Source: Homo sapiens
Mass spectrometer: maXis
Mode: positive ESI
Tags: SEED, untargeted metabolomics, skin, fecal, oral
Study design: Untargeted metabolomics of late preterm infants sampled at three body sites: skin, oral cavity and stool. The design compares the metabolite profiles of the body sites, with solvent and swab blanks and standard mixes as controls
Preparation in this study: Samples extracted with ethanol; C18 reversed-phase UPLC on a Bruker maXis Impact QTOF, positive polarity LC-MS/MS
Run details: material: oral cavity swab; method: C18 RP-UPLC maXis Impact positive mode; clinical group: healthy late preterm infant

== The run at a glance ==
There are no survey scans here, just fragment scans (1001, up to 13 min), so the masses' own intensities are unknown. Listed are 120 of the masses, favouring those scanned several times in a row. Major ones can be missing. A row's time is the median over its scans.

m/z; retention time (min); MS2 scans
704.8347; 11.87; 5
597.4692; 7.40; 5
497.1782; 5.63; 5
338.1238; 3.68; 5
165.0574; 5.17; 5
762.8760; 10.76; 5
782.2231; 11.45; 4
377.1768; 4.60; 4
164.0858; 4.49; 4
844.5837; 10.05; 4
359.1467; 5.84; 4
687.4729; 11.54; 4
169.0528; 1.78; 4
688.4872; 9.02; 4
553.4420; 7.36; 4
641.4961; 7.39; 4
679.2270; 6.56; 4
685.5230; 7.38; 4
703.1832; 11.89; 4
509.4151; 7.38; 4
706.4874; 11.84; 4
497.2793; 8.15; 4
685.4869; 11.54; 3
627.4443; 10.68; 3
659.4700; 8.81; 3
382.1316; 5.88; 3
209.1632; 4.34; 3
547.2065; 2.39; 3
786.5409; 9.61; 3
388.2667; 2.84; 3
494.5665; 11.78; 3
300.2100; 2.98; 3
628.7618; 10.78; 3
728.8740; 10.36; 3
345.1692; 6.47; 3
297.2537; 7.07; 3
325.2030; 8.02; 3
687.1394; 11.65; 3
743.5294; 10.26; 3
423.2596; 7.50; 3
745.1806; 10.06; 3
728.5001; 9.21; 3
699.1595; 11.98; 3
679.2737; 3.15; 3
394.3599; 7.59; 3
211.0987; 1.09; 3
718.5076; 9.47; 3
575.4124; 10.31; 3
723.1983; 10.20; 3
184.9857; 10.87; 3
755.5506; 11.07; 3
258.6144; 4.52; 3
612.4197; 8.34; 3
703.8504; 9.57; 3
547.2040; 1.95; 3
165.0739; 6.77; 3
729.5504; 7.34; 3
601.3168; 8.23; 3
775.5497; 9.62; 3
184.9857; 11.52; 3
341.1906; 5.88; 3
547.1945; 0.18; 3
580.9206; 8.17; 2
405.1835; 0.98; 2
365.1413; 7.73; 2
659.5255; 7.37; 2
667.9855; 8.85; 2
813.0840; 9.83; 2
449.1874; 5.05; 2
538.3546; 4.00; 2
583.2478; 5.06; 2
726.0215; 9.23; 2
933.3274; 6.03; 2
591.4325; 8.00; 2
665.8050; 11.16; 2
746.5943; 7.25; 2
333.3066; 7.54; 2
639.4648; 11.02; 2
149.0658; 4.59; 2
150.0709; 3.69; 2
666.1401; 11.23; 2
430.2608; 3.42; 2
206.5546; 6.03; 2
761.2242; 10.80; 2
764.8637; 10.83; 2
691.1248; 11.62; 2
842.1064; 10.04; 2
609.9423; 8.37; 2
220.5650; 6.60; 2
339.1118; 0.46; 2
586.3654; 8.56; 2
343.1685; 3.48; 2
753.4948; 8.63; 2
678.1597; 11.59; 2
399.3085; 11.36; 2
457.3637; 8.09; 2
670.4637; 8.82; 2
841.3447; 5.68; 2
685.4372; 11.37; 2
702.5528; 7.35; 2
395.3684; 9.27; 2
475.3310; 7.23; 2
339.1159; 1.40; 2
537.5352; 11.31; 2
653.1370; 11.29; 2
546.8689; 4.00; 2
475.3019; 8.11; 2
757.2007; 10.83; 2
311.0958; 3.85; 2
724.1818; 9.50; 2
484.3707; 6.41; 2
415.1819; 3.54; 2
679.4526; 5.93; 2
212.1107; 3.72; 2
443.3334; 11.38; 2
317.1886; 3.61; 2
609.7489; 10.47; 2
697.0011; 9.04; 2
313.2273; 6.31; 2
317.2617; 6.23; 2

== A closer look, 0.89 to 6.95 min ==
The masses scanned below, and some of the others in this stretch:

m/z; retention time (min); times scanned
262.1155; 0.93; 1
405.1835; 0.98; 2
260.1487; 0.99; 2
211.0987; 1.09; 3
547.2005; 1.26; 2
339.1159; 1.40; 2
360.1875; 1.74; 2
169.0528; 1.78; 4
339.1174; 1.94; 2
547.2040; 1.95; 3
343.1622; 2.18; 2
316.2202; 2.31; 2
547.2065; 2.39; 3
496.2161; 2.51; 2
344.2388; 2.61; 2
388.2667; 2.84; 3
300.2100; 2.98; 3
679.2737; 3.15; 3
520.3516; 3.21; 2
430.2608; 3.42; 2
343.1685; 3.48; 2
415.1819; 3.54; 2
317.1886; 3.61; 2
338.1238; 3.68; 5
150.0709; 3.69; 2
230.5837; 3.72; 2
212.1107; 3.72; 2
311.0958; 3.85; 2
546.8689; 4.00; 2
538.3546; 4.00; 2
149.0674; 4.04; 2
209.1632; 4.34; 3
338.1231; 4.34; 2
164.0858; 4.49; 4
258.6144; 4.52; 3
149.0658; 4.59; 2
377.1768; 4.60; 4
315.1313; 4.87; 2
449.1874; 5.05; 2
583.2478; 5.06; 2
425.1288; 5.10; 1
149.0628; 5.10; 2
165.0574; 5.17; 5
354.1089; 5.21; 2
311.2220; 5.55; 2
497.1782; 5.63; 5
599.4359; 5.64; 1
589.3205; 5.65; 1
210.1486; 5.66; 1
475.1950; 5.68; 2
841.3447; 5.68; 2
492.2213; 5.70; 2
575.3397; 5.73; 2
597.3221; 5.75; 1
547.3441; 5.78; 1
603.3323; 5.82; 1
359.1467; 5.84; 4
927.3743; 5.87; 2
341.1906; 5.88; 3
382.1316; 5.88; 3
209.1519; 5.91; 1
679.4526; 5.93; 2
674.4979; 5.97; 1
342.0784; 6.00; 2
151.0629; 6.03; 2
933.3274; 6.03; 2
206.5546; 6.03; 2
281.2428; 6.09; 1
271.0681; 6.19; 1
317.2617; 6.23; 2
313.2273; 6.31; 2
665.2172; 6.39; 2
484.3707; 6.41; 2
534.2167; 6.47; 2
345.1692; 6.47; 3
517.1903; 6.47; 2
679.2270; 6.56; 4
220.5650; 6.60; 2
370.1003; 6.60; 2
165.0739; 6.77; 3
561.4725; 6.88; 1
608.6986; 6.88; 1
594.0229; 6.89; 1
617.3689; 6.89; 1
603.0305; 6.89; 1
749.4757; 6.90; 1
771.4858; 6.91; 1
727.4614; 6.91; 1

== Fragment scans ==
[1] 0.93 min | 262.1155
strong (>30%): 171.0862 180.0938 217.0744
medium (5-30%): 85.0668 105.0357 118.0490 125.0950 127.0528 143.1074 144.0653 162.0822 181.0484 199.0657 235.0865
Small ions: 118.0490 C4H8NO3+, 85.0668 C5H9O+. No formula scored well. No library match.

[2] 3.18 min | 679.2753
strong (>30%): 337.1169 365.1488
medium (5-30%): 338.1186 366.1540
Ranked ion formulas (unconfirmed): C37H43O12+ 0.29. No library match.

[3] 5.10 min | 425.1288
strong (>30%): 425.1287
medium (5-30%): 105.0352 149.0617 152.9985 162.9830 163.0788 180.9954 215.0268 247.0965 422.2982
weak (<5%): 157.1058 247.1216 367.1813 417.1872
Ranked ion formulas (unconfirmed): C21H21N4O4S+ 0.08. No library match.

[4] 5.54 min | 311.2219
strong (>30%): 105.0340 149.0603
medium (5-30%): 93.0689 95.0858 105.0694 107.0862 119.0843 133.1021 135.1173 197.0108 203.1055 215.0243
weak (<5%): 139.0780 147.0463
Fragment formulas: 149.0603 C9H9O2+, 133.1021 C10H13+, 105.0340 C7H5O+, 93.0689 C7H9+. Tentative composition C18H31O4+.

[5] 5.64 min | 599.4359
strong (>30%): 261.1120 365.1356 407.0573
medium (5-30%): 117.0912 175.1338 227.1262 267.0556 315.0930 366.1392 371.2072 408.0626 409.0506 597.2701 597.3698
Tentative composition C30H63O11+. Some main peaks are unassigned, so the spectrum may be mixed.

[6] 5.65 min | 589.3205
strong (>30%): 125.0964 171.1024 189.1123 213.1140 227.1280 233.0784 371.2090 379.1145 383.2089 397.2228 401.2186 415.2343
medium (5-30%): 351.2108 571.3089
Losses from the precursor: H2O to 571.3089. Tentative composition C29H49O12+.

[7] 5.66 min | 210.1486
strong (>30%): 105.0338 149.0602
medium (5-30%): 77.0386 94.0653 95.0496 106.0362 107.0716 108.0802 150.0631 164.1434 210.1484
Losses from the precursor: CH2O2 to 164.1434. Tentative composition C12H20NO2+.

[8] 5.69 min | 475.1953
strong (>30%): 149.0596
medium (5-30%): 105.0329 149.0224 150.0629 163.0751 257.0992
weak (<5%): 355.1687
C25H31O9+; most likely C25H30O9 as [M+H]+. No structure assigned. This ion alone may not settle the call.

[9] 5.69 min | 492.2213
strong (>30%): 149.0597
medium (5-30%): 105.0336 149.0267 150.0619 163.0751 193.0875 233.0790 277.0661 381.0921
Appears at about the same time as scan 8, and together they fit one molecule, C25H30O9, as [M+H]+ there and [M+NH4]+ here. The ion is then C25H34NO9+.

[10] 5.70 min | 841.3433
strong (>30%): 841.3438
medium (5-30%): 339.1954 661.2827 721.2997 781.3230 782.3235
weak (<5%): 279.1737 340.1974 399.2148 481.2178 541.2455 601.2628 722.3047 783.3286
Losses from the precursor: C2H4O2 to 781.3230, C6H12O6 to 661.2827. No formula scored well. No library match.

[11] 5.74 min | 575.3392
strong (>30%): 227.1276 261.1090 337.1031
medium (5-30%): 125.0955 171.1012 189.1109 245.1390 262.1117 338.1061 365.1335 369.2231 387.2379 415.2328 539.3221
Tentative composition C29H51O11+. Some main peaks are unassigned, so the spectrum may be mixed.

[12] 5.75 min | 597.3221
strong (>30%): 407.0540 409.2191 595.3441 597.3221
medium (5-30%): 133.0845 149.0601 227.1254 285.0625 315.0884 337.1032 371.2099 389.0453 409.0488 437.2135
The ion is C29H50NaO11+. A better scan would help confirm this.

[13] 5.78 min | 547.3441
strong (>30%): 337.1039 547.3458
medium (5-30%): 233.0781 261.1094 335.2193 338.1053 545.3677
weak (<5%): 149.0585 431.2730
Tentative composition C28H51O10+. A better scan would help confirm this. Some main peaks are unassigned, so the spectrum may be mixed.

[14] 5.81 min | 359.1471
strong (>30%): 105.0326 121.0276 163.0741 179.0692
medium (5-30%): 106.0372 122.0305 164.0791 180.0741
C20H23O6+; most likely C20H22O6 as [M+H]+. No structure assigned. A better scan would help confirm this.

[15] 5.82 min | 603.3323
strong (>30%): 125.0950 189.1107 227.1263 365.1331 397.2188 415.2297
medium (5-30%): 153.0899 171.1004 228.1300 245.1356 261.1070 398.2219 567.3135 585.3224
Losses from the precursor: H2O to 585.3224, 2 H2O to 567.3135. Tentative composition C30H51O12+.

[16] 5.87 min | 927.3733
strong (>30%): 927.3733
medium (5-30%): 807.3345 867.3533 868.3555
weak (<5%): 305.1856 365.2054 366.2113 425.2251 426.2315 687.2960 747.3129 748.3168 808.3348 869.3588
Losses from the precursor: C2H4O2 to 867.3533, C6H12O6 to 747.3129. No formula scored well. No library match.

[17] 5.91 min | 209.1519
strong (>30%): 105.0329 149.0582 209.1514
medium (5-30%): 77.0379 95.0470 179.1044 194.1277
C13H21O2+; most likely C13H20O2 as [M+H]+. No structure assigned. A better scan would help confirm this.

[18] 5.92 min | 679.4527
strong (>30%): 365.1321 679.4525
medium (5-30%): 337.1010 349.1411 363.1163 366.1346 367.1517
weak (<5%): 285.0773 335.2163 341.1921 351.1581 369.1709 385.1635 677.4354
Ranked ion formulas (unconfirmed): C35H68O10P+ 0.09. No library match.

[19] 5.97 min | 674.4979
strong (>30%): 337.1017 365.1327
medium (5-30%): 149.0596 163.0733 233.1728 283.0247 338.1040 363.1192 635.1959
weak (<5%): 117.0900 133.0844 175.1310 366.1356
Tentative composition C33H72NO12+.

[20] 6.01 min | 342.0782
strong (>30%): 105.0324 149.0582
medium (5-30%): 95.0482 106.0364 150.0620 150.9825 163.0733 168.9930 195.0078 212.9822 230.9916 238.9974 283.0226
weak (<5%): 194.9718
No formula scored well. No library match.

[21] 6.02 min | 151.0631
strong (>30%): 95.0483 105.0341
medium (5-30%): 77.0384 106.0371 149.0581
C6H7N4O+; most likely C6H6N4O as [M+H]+. No structure assigned. A better scan would help confirm this.

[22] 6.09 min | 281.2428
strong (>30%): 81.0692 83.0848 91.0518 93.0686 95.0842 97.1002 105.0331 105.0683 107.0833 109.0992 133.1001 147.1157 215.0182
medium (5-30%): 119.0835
No formula scored well. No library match.

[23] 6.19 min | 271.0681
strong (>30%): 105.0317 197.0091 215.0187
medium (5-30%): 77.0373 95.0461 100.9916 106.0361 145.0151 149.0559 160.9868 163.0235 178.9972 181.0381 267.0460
Ranked ion formulas (unconfirmed): C9H11N4O6+ 0.38. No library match.

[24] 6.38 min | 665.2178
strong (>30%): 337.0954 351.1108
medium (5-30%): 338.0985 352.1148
Ranked ion formulas (unconfirmed): C42H33O8+ 0.10. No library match.

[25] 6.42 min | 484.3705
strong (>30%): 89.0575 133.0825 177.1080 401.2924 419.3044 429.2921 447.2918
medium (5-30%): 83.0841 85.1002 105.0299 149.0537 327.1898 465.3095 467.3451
Losses from the precursor: NH3 to 467.3451. Small ions: 85.1002 C6H13+, 83.0841 C6H11+. No formula scored well. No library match.

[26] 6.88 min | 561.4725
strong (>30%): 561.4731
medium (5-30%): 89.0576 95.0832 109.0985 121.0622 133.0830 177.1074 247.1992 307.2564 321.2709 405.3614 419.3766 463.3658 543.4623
Losses from the precursor: H2O to 543.4623. No formula scored well. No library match.

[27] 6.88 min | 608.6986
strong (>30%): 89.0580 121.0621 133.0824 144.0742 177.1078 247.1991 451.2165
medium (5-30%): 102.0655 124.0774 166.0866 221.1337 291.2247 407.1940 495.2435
Small ions: 89.0580 C4H9O2+. No formula scored well. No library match.

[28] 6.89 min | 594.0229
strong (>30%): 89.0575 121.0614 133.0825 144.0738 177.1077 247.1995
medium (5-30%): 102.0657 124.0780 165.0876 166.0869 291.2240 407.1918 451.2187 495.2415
No formula scored well. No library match.

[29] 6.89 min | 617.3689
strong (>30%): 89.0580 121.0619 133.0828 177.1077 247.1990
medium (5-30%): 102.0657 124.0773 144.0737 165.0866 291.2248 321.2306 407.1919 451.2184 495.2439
Small ions: 89.0580 C4H9O2+. No formula scored well. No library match.

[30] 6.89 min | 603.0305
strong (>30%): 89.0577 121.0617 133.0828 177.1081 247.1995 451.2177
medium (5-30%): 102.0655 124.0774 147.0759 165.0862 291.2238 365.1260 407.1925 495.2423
No formula scored well. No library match.

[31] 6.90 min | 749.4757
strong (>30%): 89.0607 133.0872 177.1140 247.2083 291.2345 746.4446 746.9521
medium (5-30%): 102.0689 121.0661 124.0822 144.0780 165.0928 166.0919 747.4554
Small ions: 89.0607 C4H9O2+. No formula scored well. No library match.

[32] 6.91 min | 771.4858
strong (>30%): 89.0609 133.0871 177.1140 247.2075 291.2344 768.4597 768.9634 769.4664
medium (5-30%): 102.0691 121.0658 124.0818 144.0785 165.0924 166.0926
Small ions: 89.0609 C4H9O2+. No formula scored well. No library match.

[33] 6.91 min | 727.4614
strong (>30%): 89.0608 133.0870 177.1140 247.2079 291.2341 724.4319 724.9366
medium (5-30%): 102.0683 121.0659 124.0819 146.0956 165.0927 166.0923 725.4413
Small ions: 89.0608 C4H9O2+. No formula scored well. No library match.

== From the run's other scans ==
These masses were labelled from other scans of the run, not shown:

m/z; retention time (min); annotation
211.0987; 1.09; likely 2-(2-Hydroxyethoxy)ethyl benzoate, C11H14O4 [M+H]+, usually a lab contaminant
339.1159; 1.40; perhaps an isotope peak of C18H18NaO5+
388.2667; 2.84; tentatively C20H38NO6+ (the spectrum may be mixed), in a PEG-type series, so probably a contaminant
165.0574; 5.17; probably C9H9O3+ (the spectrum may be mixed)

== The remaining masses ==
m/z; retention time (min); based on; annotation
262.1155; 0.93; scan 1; unlabelled
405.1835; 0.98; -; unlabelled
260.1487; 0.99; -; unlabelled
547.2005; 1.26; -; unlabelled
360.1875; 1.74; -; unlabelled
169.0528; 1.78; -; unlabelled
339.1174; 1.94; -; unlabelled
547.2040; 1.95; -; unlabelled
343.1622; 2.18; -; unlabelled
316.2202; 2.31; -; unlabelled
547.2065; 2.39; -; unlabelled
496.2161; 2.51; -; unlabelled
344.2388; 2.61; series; likely a PEG-type polymer or detergent, one of a series with steps of C2H4O
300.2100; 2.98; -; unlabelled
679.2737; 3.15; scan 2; unlabelled
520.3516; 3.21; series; likely a PEG-type polymer or detergent, one of a series with steps of C2H4O
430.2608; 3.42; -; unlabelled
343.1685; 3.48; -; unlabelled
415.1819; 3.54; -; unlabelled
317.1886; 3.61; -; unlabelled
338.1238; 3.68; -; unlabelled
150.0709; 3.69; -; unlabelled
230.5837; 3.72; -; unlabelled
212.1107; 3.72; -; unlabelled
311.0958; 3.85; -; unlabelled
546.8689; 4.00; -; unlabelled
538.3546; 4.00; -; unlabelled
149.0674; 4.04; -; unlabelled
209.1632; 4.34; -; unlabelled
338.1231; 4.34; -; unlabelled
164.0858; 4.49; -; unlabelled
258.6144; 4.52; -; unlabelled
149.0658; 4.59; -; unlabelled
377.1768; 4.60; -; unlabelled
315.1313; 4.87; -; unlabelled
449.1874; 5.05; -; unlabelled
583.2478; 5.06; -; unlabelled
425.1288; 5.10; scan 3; unlabelled
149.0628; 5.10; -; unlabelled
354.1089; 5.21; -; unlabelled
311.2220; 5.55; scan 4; tentatively C18H31O4+
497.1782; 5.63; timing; probably [M+Na]+ of the molecule that gives 475.1950 (C25H30O9)
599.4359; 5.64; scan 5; tentatively C30H63O11+ (the spectrum may be mixed)
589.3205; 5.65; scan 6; tentatively C29H49O12+
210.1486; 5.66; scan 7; tentatively C12H20NO2+
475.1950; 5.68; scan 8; probably C25H30O9 [M+H]+
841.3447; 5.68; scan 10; unlabelled
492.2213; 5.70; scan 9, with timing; probably [M+NH4]+ of the molecule that gives 475.1950 (C25H30O9)
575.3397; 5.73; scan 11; tentatively C29H51O11+ (the spectrum may be mixed)
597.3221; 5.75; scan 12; probably C29H50NaO11+
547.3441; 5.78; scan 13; tentatively C28H51O10+ (the spectrum may be mixed)
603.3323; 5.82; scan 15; tentatively C30H51O12+
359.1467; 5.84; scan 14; probably C20H22O6 [M+H]+
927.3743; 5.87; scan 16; unlabelled
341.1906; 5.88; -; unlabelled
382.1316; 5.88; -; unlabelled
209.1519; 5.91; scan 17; probably C13H20O2 [M+H]+
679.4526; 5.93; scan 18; unlabelled
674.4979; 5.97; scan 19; tentatively C33H72NO12+
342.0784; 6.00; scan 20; unlabelled
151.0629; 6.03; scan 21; probably C6H6N4O [M+H]+
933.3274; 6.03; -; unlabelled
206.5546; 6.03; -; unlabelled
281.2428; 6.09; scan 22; unlabelled
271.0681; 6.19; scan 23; unlabelled
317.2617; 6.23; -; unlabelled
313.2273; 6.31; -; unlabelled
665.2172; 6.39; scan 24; unlabelled
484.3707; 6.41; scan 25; unlabelled
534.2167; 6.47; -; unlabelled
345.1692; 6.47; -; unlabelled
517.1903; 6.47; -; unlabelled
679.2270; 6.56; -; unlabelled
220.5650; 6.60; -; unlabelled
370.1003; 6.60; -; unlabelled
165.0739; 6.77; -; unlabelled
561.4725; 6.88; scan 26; unlabelled
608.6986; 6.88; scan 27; unlabelled
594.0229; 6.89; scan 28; unlabelled
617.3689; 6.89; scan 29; unlabelled
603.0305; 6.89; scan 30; unlabelled
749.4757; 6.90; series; likely a PEG-type polymer or detergent, one of a series with steps of C2H4O
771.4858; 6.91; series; likely a PEG-type polymer or detergent, one of a series with steps of C2H4O
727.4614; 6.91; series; likely a PEG-type polymer or detergent, one of a series with steps of C2H4O

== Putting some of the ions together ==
- At 5.68 min, 3 masses probably come from one molecule, C25H30O9: 475.1950 [M+H]+, 497.1782 [M+Na]+ and 492.2213 [M+NH4]+.